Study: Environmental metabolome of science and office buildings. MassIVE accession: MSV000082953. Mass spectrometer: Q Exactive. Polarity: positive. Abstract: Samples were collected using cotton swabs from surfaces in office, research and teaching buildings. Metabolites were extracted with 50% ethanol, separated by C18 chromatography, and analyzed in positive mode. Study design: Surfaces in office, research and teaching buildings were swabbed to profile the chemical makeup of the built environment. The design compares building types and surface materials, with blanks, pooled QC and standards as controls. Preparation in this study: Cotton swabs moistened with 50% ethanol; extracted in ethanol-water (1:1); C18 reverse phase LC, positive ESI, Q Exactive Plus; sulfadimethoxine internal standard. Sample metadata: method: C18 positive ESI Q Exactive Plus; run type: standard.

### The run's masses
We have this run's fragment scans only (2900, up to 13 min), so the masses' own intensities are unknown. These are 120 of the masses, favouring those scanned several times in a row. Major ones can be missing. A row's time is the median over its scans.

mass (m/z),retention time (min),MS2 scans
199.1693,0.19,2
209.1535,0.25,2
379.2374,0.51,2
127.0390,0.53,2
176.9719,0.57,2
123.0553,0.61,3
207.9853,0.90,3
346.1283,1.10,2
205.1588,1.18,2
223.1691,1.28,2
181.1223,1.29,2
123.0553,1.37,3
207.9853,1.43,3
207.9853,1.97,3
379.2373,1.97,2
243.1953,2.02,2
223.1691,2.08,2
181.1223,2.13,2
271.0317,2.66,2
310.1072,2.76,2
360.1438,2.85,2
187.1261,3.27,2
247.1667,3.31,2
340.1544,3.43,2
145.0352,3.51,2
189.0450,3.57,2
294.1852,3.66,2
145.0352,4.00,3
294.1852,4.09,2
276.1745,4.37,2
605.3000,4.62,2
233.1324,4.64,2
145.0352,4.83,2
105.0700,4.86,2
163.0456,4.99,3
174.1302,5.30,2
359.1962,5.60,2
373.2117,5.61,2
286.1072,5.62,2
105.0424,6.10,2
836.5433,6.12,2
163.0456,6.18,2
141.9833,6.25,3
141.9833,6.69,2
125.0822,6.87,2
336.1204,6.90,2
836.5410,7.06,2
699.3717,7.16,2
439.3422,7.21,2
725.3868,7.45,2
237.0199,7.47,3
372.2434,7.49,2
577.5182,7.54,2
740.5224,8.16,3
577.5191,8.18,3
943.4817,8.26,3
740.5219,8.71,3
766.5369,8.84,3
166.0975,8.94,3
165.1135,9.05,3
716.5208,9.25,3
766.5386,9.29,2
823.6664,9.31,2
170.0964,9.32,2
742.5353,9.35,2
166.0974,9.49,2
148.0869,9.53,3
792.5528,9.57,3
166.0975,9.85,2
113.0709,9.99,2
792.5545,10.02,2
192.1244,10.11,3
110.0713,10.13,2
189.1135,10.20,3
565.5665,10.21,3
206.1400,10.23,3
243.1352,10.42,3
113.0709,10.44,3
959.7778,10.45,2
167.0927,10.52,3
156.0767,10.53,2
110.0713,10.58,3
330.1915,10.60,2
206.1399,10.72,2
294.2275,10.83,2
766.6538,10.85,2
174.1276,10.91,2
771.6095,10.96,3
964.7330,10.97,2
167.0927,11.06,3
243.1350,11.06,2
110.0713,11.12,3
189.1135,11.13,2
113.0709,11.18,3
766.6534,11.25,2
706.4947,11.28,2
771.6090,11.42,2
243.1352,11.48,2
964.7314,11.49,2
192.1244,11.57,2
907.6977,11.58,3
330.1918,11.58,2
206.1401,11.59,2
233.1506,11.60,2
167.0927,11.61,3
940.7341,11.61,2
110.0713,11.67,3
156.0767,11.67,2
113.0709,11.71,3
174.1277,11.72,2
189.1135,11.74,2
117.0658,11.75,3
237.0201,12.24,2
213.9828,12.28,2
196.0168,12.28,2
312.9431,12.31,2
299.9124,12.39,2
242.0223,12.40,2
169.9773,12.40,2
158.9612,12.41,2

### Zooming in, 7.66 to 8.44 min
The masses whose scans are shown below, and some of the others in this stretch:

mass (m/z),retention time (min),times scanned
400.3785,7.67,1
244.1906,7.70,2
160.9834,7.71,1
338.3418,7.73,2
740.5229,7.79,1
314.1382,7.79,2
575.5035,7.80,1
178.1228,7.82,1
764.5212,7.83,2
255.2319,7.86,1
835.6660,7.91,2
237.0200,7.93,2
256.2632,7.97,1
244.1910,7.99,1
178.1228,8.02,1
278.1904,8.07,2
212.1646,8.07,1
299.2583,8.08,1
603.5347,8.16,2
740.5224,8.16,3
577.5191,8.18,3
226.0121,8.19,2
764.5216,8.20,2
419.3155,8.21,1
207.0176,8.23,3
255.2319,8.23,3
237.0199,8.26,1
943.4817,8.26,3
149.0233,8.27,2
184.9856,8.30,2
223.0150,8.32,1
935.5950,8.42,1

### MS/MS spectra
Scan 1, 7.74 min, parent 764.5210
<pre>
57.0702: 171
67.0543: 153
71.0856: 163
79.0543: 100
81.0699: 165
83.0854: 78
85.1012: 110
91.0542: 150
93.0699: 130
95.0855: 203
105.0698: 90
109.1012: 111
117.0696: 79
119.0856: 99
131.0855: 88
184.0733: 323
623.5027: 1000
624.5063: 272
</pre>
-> Ion formula C43H75NO8P+; adduct and structure open. Class: Glycerophospholipids.
Peak formulas, by exact mass: 623.5027 C41H67O4+; 184.0733 C5H15NO4P+; 131.0855 C10H11+; 119.0856 C9H11+; 117.0696 C9H9+; 109.1012 C8H13+; 105.0698 C8H9+; 95.0855 C7H11+; 93.0699 C7H9+; 91.0542 C7H7+; 85.1012 C6H13+; 83.0854 C6H11+; 81.0699 C6H9+; 79.0543 C6H7+; 71.0856 C5H11+; 67.0543 C5H7+; 57.0702 C4H9+

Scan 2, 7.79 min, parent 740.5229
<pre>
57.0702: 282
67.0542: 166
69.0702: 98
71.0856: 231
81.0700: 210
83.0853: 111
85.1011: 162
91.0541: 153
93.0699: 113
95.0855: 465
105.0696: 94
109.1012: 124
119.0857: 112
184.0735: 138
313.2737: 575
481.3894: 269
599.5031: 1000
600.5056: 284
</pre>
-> Ion formula C41H75NO8P+; adduct and structure open. Class: Glycerophospholipids.
Peak formulas, by exact mass: 599.5031 C39H67O4+; 481.3894 C29H53O5+; 313.2737 C19H37O3+; 184.0735 C5H15NO4P+; 119.0857 C9H11+; 109.1012 C8H13+; 105.0696 C8H9+; 95.0855 C7H11+; 93.0699 C7H9+; 91.0541 C7H7+; 85.1011 C6H13+; 83.0853 C6H11+; 81.0700 C6H9+; 71.0856 C5H11+; 69.0702 C5H9+; 67.0542 C5H7+; 57.0702 C4H9+

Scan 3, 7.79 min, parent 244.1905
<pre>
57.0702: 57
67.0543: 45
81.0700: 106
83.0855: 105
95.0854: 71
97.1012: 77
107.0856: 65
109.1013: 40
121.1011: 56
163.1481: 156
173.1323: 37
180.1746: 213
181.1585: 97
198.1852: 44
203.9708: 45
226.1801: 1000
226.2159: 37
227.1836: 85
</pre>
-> Likely formula C13H25NO3 ([M+H]+, ion C13H26NO3+). Class: Fatty Acyls.
Chance of each structure for C13H25NO3 [M+H]+: 13-amino-13-oxotridecanoic acid, NC(=O)CCCCCCCCCCCC(=O)O (in silico), p=21%; other, p=79%
Peak formulas, by exact mass: 226.1801 C13H24NO2+ loss of H2O; 198.1852 C12H24NO+ loss of CH2O2; 181.1585 C12H21O+ loss of CH5NO2; 180.1746 C12H22N+ loss of CH2O2 + H2O; 163.1481 C12H19+; 121.1011 C9H13+; 107.0856 C8H11+; 97.1012 C7H13+; 95.0854 C7H11+; 83.0855 C6H11+; 81.0700 C6H9+; 67.0543 C5H7+; 57.0702 C4H9+

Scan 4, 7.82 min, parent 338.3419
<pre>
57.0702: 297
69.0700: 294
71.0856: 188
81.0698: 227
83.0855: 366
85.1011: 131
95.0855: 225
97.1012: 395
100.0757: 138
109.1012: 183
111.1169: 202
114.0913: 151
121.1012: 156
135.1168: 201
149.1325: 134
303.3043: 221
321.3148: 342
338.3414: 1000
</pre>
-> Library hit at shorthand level: FA 22:1 amide | C22H43NO | [M+H]+. Class: fatty acid amide.
Peak formulas, by exact mass: 338.3414 C22H44NO+ precursor; 321.3148 C22H41O+ loss of NH3; 303.3043 C22H39+ loss of H2O + NH3; 149.1325 C11H17+; 135.1168 C10H15+; 121.1012 C9H13+; 114.0913 C6H12NO+; 111.1169 C8H15+; 109.1012 C8H13+; 100.0757 C5H10NO+; 97.1012 C7H13+; 95.0855 C7H11+; 85.1011 C6H13+; 83.0855 C6H11+; 81.0698 C6H9+; 71.0856 C5H11+; 69.0700 C5H9+; 57.0702 C4H9+

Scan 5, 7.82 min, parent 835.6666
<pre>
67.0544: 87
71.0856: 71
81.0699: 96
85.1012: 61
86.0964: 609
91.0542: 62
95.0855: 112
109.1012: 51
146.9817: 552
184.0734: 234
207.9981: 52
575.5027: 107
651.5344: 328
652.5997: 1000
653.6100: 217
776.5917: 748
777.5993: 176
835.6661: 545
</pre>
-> Probably SM 42:2;O2, C47H93N2O6P, as [M+Na]+.
Peak formulas, by exact mass: 835.6661 C47H93N2NaO6P+ precursor; 776.5917 C44H84NNaO6P+ loss of C3H9N; 652.5997 C42H79NNaO2+; 207.9981 C3H8NNaO6P+; 146.9817 C2H5NaO4P+; 109.1012 C8H13+; 95.0855 C7H11+; 91.0542 C7H7+; 86.0964 C5H12N+; 85.1012 C6H13+; 81.0699 C6H9+; 71.0856 C5H11+; 67.0544 C5H7+

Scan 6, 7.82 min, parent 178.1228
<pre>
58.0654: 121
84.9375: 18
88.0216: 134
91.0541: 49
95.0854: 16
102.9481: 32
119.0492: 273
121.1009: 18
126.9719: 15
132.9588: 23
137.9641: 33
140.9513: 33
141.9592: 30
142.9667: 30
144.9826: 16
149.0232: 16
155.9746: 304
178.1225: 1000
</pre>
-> Ion formula C11H16NO+; adduct and structure open.

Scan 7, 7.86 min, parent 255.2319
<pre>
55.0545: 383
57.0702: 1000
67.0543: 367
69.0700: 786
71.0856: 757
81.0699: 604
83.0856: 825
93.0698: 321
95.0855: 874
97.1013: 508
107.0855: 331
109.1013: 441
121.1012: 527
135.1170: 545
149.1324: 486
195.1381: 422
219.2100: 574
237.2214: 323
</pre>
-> Ion formula C16H31O2+; adduct and structure open. Class: Fatty Acyls.
Peak formulas, by exact mass: 237.2214 C16H29O+ loss of H2O; 219.2100 C16H27+ loss of 2 H2O; 135.1170 C10H15+; 121.1012 C9H13+; 109.1013 C8H13+; 107.0855 C8H11+; 97.1013 C7H13+; 95.0855 C7H11+; 93.0698 C7H9+; 83.0856 C6H11+; 81.0699 C6H9+; 71.0856 C5H11+; 69.0700 C5H9+; 67.0543 C5H7+; 57.0702 C4H9+; 55.0545 C4H7+

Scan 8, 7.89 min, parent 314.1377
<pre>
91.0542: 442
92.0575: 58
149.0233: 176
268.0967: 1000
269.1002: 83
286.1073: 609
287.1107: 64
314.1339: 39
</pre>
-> [M+H]+ of C18H19NO4; probably Coumarin 314, CCOC(=O)c1cc2cc3c4c(c2oc1=O)CCCN4CCC3 or a near isomer. Class: Coumarins and derivatives.
Chance of each structure for C18H19NO4 [M+H]+: Coumarin 314, CCOC(=O)c1cc2cc3c4c(c2oc1=O)CCCN4CCC3, p=44%; other, p=56%
Peak formulas, by exact mass: 286.1073 C16H16NO4+ loss of C2H4; 268.0967 C16H14NO3+ loss of C2H6O; 149.0233 C8H5O3+; 91.0542 C7H7+

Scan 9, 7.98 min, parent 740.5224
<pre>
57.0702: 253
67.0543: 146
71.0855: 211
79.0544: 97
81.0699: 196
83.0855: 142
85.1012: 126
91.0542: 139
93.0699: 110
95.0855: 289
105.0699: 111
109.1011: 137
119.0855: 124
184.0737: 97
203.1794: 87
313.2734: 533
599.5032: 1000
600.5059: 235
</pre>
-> Ion formula C41H75NO8P+; adduct and structure open. Class: Glycerophospholipids.
Peak formulas, by exact mass: 599.5032 C39H67O4+; 313.2734 C19H37O3+; 203.1794 C15H23+; 184.0737 C5H15NO4P+; 119.0855 C9H11+; 109.1011 C8H13+; 105.0699 C8H9+; 95.0855 C7H11+; 93.0699 C7H9+; 91.0542 C7H7+; 85.1012 C6H13+; 83.0855 C6H11+; 81.0699 C6H9+; 79.0544 C6H7+; 71.0855 C5H11+; 67.0543 C5H7+; 57.0702 C4H9+

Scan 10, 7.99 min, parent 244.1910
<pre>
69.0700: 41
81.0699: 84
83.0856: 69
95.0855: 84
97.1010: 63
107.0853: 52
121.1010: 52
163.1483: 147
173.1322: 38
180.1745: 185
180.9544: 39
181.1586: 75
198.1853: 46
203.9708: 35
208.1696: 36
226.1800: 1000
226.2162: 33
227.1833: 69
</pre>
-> Likely formula C13H25NO3 ([M+H]+, ion C13H26NO3+). Class: Fatty Acyls.
Chance of each structure for C13H25NO3 [M+H]+: 13-amino-13-oxotridecanoic acid, NC(=O)CCCCCCCCCCCC(=O)O (in silico), p=21%; other, p=79%
Peak formulas, by exact mass: 226.1800 C13H24NO2+ loss of H2O; 198.1853 C12H24NO+ loss of CH2O2; 181.1586 C12H21O+ loss of CH5NO2; 180.1745 C12H22N+ loss of CH2O2 + H2O; 163.1483 C12H19+; 121.1010 C9H13+; 107.0853 C8H11+; 97.1010 C7H13+; 95.0855 C7H11+; 83.0856 C6H11+; 81.0699 C6H9+; 69.0700 C5H9+

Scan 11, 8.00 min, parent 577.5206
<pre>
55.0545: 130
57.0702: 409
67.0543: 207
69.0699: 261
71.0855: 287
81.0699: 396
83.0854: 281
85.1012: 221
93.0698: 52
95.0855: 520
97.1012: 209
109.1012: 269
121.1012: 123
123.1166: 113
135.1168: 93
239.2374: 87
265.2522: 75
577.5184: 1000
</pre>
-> Best ion formula, uncertain: C37H69O4+.
Peak formulas, by exact mass: 577.5184 C37H69O4+ precursor; 265.2522 C18H33O+; 239.2374 C16H31O+; 135.1168 C10H15+; 123.1166 C9H15+; 121.1012 C9H13+; 109.1012 C8H13+; 97.1012 C7H13+; 95.0855 C7H11+; 93.0698 C7H9+; 85.1012 C6H13+; 83.0854 C6H11+; 81.0699 C6H9+; 71.0855 C5H11+; 69.0699 C5H9+; 67.0543 C5H7+; 57.0702 C4H9+; 55.0545 C4H7+

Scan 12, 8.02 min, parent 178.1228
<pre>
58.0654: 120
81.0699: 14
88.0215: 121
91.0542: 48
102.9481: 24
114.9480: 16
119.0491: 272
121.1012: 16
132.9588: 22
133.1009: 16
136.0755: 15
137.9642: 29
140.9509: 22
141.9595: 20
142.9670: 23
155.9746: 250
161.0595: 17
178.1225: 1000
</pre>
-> Ion formula C11H16NO+; adduct and structure open.
Chance of each structure for C11H16NO [M]+: trimethyl(phenacyl)azanium, C[N+](C)(C)CC(=O)c1ccccc1, p=23%; (3-formylphenyl)methyl-trimethylazanium, C[N+](C)(C)Cc1cccc(C=O)c1, p=18%; (2-formylphenyl)methyl-trimethylazanium, C[N+](C)(C)Cc1ccccc1C=O, p=17%; (4-formylphenyl)methyl-trimethylazanium, C[N+](C)(C)Cc1ccc(C=O)cc1, p=4%; other, p=38%
Peak formulas, by exact mass: 178.1225 C11H16NO+ precursor; 136.0755 C8H10NO+ loss of C3H6; 133.1009 C10H13+ loss of CH3NO; 121.1012 C9H13+ loss of C2H3NO; 119.0491 C8H7O+ loss of C3H9N; 91.0542 C7H7+ loss of C4H9NO; 81.0699 C6H9+ loss of C5H7NO; 58.0654 C3H8N+

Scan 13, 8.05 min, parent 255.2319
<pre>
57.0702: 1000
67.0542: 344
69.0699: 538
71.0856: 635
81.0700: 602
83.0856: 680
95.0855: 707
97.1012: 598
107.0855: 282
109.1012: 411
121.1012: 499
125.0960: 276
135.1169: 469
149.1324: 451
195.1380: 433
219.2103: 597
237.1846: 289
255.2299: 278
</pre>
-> Ion formula C16H31O2+; adduct and structure open. Class: Fatty Acyls.
Peak formulas, by exact mass: 255.2299 C16H31O2+ precursor; 219.2103 C16H27+ loss of 2 H2O; 135.1169 C10H15+; 125.0960 C8H13O+; 121.1012 C9H13+; 109.1012 C8H13+; 107.0855 C8H11+; 97.1012 C7H13+; 95.0855 C7H11+; 83.0856 C6H11+; 81.0700 C6H9+; 71.0856 C5H11+; 69.0699 C5H9+; 67.0542 C5H7+; 57.0702 C4H9+

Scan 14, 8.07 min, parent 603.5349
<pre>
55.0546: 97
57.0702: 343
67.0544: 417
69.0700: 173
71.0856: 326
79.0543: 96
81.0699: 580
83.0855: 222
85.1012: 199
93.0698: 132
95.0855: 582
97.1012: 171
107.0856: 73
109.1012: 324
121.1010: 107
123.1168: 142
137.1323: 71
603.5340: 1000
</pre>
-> Likely formula C39H72O5 ([M+H-H2O]+, ion C39H71O4+). Class: Glycerolipids.
Peak formulas, by exact mass: 603.5340 C39H71O4+ precursor; 137.1323 C10H17+; 123.1168 C9H15+; 121.1010 C9H13+; 109.1012 C8H13+; 107.0856 C8H11+; 97.1012 C7H13+; 95.0855 C7H11+; 93.0698 C7H9+; 85.1012 C6H13+; 83.0855 C6H11+; 81.0699 C6H9+; 79.0543 C6H7+; 71.0856 C5H11+; 69.0700 C5H9+; 67.0544 C5H7+; 57.0702 C4H9+; 55.0546 C4H7+

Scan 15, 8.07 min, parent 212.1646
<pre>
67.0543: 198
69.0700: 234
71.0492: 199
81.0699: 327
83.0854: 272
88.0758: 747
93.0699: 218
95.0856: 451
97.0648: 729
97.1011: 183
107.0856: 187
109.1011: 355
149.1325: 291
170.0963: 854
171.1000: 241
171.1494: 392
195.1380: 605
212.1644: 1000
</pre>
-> Best ion formula, uncertain: C12H22NO2+.
Peak formulas, by exact mass: 212.1644 C12H22NO2+ precursor; 195.1380 C12H19O2+ loss of NH3; 149.1325 C11H17+ loss of CH5NO2; 109.1011 C8H13+; 107.0856 C8H11+; 97.1011 C7H13+; 97.0648 C6H9O+; 95.0856 C7H11+; 93.0699 C7H9+; 83.0854 C6H11+; 81.0699 C6H9+; 71.0492 C4H7O+; 69.0700 C5H9+; 67.0543 C5H7+

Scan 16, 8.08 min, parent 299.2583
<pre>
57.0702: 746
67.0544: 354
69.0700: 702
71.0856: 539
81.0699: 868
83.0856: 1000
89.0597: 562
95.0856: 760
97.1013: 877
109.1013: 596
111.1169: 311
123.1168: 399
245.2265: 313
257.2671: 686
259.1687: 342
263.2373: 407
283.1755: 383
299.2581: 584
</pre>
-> Ion formula C18H35O3+; adduct and structure open.
Peak formulas, by exact mass: 299.2581 C18H35O3+ precursor; 263.2373 C18H31O+ loss of 2 H2O; 245.2265 C18H29+ loss of 3 H2O; 123.1168 C9H15+; 111.1169 C8H15+; 109.1013 C8H13+; 97.1013 C7H13+; 95.0856 C7H11+; 83.0856 C6H11+; 81.0699 C6H9+; 71.0856 C5H11+; 69.0700 C5H9+; 67.0544 C5H7+; 57.0702 C4H9+

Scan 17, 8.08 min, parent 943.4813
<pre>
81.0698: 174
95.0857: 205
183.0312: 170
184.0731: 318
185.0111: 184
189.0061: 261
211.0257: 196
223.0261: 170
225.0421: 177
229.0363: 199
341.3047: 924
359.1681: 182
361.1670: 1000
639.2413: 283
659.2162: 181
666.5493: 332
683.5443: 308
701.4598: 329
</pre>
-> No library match. No formula scored well. Small ions: 95.0857 C7H11+, 81.0698 C6H9+.

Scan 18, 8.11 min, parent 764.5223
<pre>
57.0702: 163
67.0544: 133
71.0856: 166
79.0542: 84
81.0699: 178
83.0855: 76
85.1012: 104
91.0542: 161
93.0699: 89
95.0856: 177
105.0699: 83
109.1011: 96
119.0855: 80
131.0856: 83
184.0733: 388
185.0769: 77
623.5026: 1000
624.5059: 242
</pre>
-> Ion formula C43H75NO8P+; adduct and structure open. Class: Glycerophospholipids.
Peak formulas, by exact mass: 623.5026 C41H67O4+; 184.0733 C5H15NO4P+; 131.0856 C10H11+; 119.0855 C9H11+; 109.1011 C8H13+; 105.0699 C8H9+; 95.0856 C7H11+; 93.0699 C7H9+; 91.0542 C7H7+; 85.1012 C6H13+; 83.0855 C6H11+; 81.0699 C6H9+; 79.0542 C6H7+; 71.0856 C5H11+; 67.0544 C5H7+; 57.0702 C4H9+

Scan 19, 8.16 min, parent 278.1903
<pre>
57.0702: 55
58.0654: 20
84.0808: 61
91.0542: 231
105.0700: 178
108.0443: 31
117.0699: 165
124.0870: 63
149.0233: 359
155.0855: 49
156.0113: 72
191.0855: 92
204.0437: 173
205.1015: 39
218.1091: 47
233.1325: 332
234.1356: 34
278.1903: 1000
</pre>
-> Ion formula C20H24N+; adduct and structure open. Class: Dibenzocycloheptenes.
Peak formulas, by exact mass: 278.1903 C20H24N+ precursor; 233.1325 C18H17+ loss of C2H7N; 218.1091 C17H14+•; 205.1015 C16H13+ loss of C4H11N; 191.0855 C15H11+ loss of C5H13N; 155.0855 C12H11+; 117.0699 C9H9+; 105.0700 C8H9+; 91.0542 C7H7+; 84.0808 C5H10N+; 58.0654 C3H8N+; 57.0702 C4H9+

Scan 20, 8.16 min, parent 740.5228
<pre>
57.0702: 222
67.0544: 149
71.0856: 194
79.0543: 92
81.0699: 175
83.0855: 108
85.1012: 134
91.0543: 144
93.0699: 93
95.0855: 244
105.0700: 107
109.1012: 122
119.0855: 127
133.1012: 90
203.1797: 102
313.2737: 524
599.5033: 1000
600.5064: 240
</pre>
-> Ion formula C41H75NO8P+; adduct and structure open. Class: Glycerophospholipids.
Peak formulas, by exact mass: 599.5033 C39H67O4+; 313.2737 C19H37O3+; 203.1797 C15H23+; 133.1012 C10H13+; 119.0855 C9H11+; 109.1012 C8H13+; 105.0700 C8H9+; 95.0855 C7H11+; 93.0699 C7H9+; 91.0543 C7H7+; 85.1012 C6H13+; 83.0855 C6H11+; 81.0699 C6H9+; 79.0543 C6H7+; 71.0856 C5H11+; 67.0544 C5H7+; 57.0702 C4H9+

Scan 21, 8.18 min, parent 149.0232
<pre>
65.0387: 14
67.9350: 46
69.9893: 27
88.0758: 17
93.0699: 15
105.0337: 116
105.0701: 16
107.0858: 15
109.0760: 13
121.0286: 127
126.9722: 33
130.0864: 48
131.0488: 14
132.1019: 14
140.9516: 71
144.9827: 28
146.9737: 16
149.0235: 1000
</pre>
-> Ion formula C8H5O3+; adduct and structure open.

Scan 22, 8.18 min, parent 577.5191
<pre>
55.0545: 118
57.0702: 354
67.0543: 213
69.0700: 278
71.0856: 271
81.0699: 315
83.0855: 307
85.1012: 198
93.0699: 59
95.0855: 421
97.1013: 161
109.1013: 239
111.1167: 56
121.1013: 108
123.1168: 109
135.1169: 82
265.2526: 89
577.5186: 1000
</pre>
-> Best ion formula, uncertain: C37H69O4+.
Peak formulas, by exact mass: 577.5186 C37H69O4+ precursor; 265.2526 C18H33O+; 135.1169 C10H15+; 123.1168 C9H15+; 121.1013 C9H13+; 111.1167 C8H15+; 109.1013 C8H13+; 97.1013 C7H13+; 95.0855 C7H11+; 93.0699 C7H9+; 85.1012 C6H13+; 83.0855 C6H11+; 81.0699 C6H9+; 71.0856 C5H11+; 69.0700 C5H9+; 67.0543 C5H7+; 57.0702 C4H9+; 55.0545 C4H7+

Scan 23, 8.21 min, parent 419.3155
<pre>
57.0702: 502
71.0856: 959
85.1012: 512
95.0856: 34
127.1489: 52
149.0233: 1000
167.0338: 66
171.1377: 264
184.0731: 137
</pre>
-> Likely formula C26H42O4 ([M+H]+, ion C26H43O4+). Class: Benzene and substituted derivatives.
Peak formulas, by exact mass: 171.1377 C10H19O2+; 167.0338 C8H7O4+; 149.0233 C8H5O3+; 127.1489 C9H19+; 85.1012 C6H13+; 71.0856 C5H11+; 57.0702 C4H9+

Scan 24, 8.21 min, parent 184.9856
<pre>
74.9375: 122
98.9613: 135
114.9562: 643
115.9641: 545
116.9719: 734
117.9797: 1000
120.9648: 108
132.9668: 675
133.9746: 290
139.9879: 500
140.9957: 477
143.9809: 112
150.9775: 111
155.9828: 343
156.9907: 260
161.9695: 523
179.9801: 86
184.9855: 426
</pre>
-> Reads as inorganic or metal-containing ion.

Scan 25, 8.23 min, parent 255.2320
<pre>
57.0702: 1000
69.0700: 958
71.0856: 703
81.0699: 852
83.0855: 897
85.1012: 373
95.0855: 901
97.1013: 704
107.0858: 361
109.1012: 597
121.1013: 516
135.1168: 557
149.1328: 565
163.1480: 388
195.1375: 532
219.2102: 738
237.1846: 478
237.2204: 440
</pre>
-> Ion formula C16H31O2+; adduct and structure open. Class: Fatty Acyls.
Peak formulas, by exact mass: 237.2204 C16H29O+ loss of H2O; 219.2102 C16H27+ loss of 2 H2O; 135.1168 C10H15+; 121.1013 C9H13+; 109.1012 C8H13+; 107.0858 C8H11+; 97.1013 C7H13+; 95.0855 C7H11+; 85.1012 C6H13+; 83.0855 C6H11+; 81.0699 C6H9+; 71.0856 C5H11+; 69.0700 C5H9+; 57.0702 C4H9+

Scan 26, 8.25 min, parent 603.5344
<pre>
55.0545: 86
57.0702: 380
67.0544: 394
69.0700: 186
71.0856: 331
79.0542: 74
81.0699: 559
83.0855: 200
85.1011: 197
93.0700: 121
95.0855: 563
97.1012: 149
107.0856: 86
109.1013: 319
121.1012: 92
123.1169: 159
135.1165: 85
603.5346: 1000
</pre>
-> Likely formula C39H72O5 ([M+H-H2O]+, ion C39H71O4+). Class: Glycerolipids.
Peak formulas, by exact mass: 603.5346 C39H71O4+ precursor; 135.1165 C10H15+; 123.1169 C9H15+; 121.1012 C9H13+; 109.1013 C8H13+; 107.0856 C8H11+; 97.1012 C7H13+; 95.0855 C7H11+; 93.0700 C7H9+; 85.1011 C6H13+; 83.0855 C6H11+; 81.0699 C6H9+; 79.0542 C6H7+; 71.0856 C5H11+; 69.0700 C5H9+; 67.0544 C5H7+; 57.0702 C4H9+; 55.0545 C4H7+

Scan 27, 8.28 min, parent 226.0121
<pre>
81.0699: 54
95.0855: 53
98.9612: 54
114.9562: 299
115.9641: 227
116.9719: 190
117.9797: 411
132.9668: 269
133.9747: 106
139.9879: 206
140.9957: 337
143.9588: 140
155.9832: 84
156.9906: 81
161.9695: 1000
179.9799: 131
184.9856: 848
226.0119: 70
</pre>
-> Reads as inorganic or metal-containing ion.

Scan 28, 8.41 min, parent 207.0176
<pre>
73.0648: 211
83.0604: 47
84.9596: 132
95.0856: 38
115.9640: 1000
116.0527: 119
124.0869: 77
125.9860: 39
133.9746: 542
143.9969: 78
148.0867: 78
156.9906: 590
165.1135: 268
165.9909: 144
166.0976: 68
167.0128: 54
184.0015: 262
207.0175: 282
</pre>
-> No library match. No formula scored well.

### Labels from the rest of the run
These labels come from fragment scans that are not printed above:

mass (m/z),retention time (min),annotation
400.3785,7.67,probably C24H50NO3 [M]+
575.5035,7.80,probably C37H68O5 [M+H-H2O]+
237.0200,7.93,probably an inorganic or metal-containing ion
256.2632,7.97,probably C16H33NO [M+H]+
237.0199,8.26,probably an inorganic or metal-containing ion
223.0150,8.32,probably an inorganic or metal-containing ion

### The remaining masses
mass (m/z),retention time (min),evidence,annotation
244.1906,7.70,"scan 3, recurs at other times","probably C13H25NO3 [M+H]+ (perhaps background, or a peak's tail)"
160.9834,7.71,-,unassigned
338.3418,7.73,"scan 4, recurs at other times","putatively FA 22:1 amide, C22H43NO [M+H]+, usually a lab contaminant (perhaps background, or a peak's tail)"
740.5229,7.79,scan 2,C41H75NO8P+
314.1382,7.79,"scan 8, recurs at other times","likely Coumarin 314 or an isomer, C18H19NO4 [M+H]+, usually a lab contaminant (perhaps background, or a peak's tail)"
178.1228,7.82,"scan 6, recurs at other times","probably C11H16NO+ (perhaps background, or a peak's tail)"
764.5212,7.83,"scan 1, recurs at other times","C43H75NO8P+ (perhaps background, or a peak's tail)"
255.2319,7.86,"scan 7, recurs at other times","C16H31O2+ (perhaps background, or a peak's tail)"
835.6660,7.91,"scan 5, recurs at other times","likely SM 42:2;O2, C47H93N2O6P [M+Na]+ (perhaps background, or a peak's tail)"
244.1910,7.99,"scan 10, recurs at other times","probably C13H25NO3 [M+H]+ (perhaps background, or a peak's tail)"
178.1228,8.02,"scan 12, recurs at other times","C11H16NO+ (perhaps background, or a peak's tail)"
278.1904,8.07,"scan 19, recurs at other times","C20H24N+ (perhaps background, or a peak's tail)"
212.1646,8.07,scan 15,tentatively C12H22NO2+
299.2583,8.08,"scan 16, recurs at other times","C18H35O3+ (perhaps background, or a peak's tail)"
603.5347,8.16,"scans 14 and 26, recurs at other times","probably C39H72O5 [M+H-H2O]+ (perhaps background, or a peak's tail)"
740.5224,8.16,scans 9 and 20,C41H75NO8P+
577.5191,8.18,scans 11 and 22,tentatively C37H69O4+
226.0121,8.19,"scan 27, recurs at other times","probably an inorganic or metal-containing ion (perhaps background, or a peak's tail)"
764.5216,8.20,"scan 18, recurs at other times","C43H75NO8P+ (perhaps background, or a peak's tail)"
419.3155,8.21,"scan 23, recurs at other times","probably C26H42O4 [M+H]+ (perhaps background, or a peak's tail)"
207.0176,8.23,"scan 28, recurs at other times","unassigned (perhaps background, or a peak's tail)"
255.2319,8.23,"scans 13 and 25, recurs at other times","C16H31O2+ (perhaps background, or a peak's tail)"
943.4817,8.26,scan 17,unassigned
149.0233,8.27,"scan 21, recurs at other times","probably C8H5O3+ (perhaps background, or a peak's tail)"
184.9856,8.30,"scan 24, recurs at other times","probably an inorganic or metal-containing ion (perhaps background, or a peak's tail)"
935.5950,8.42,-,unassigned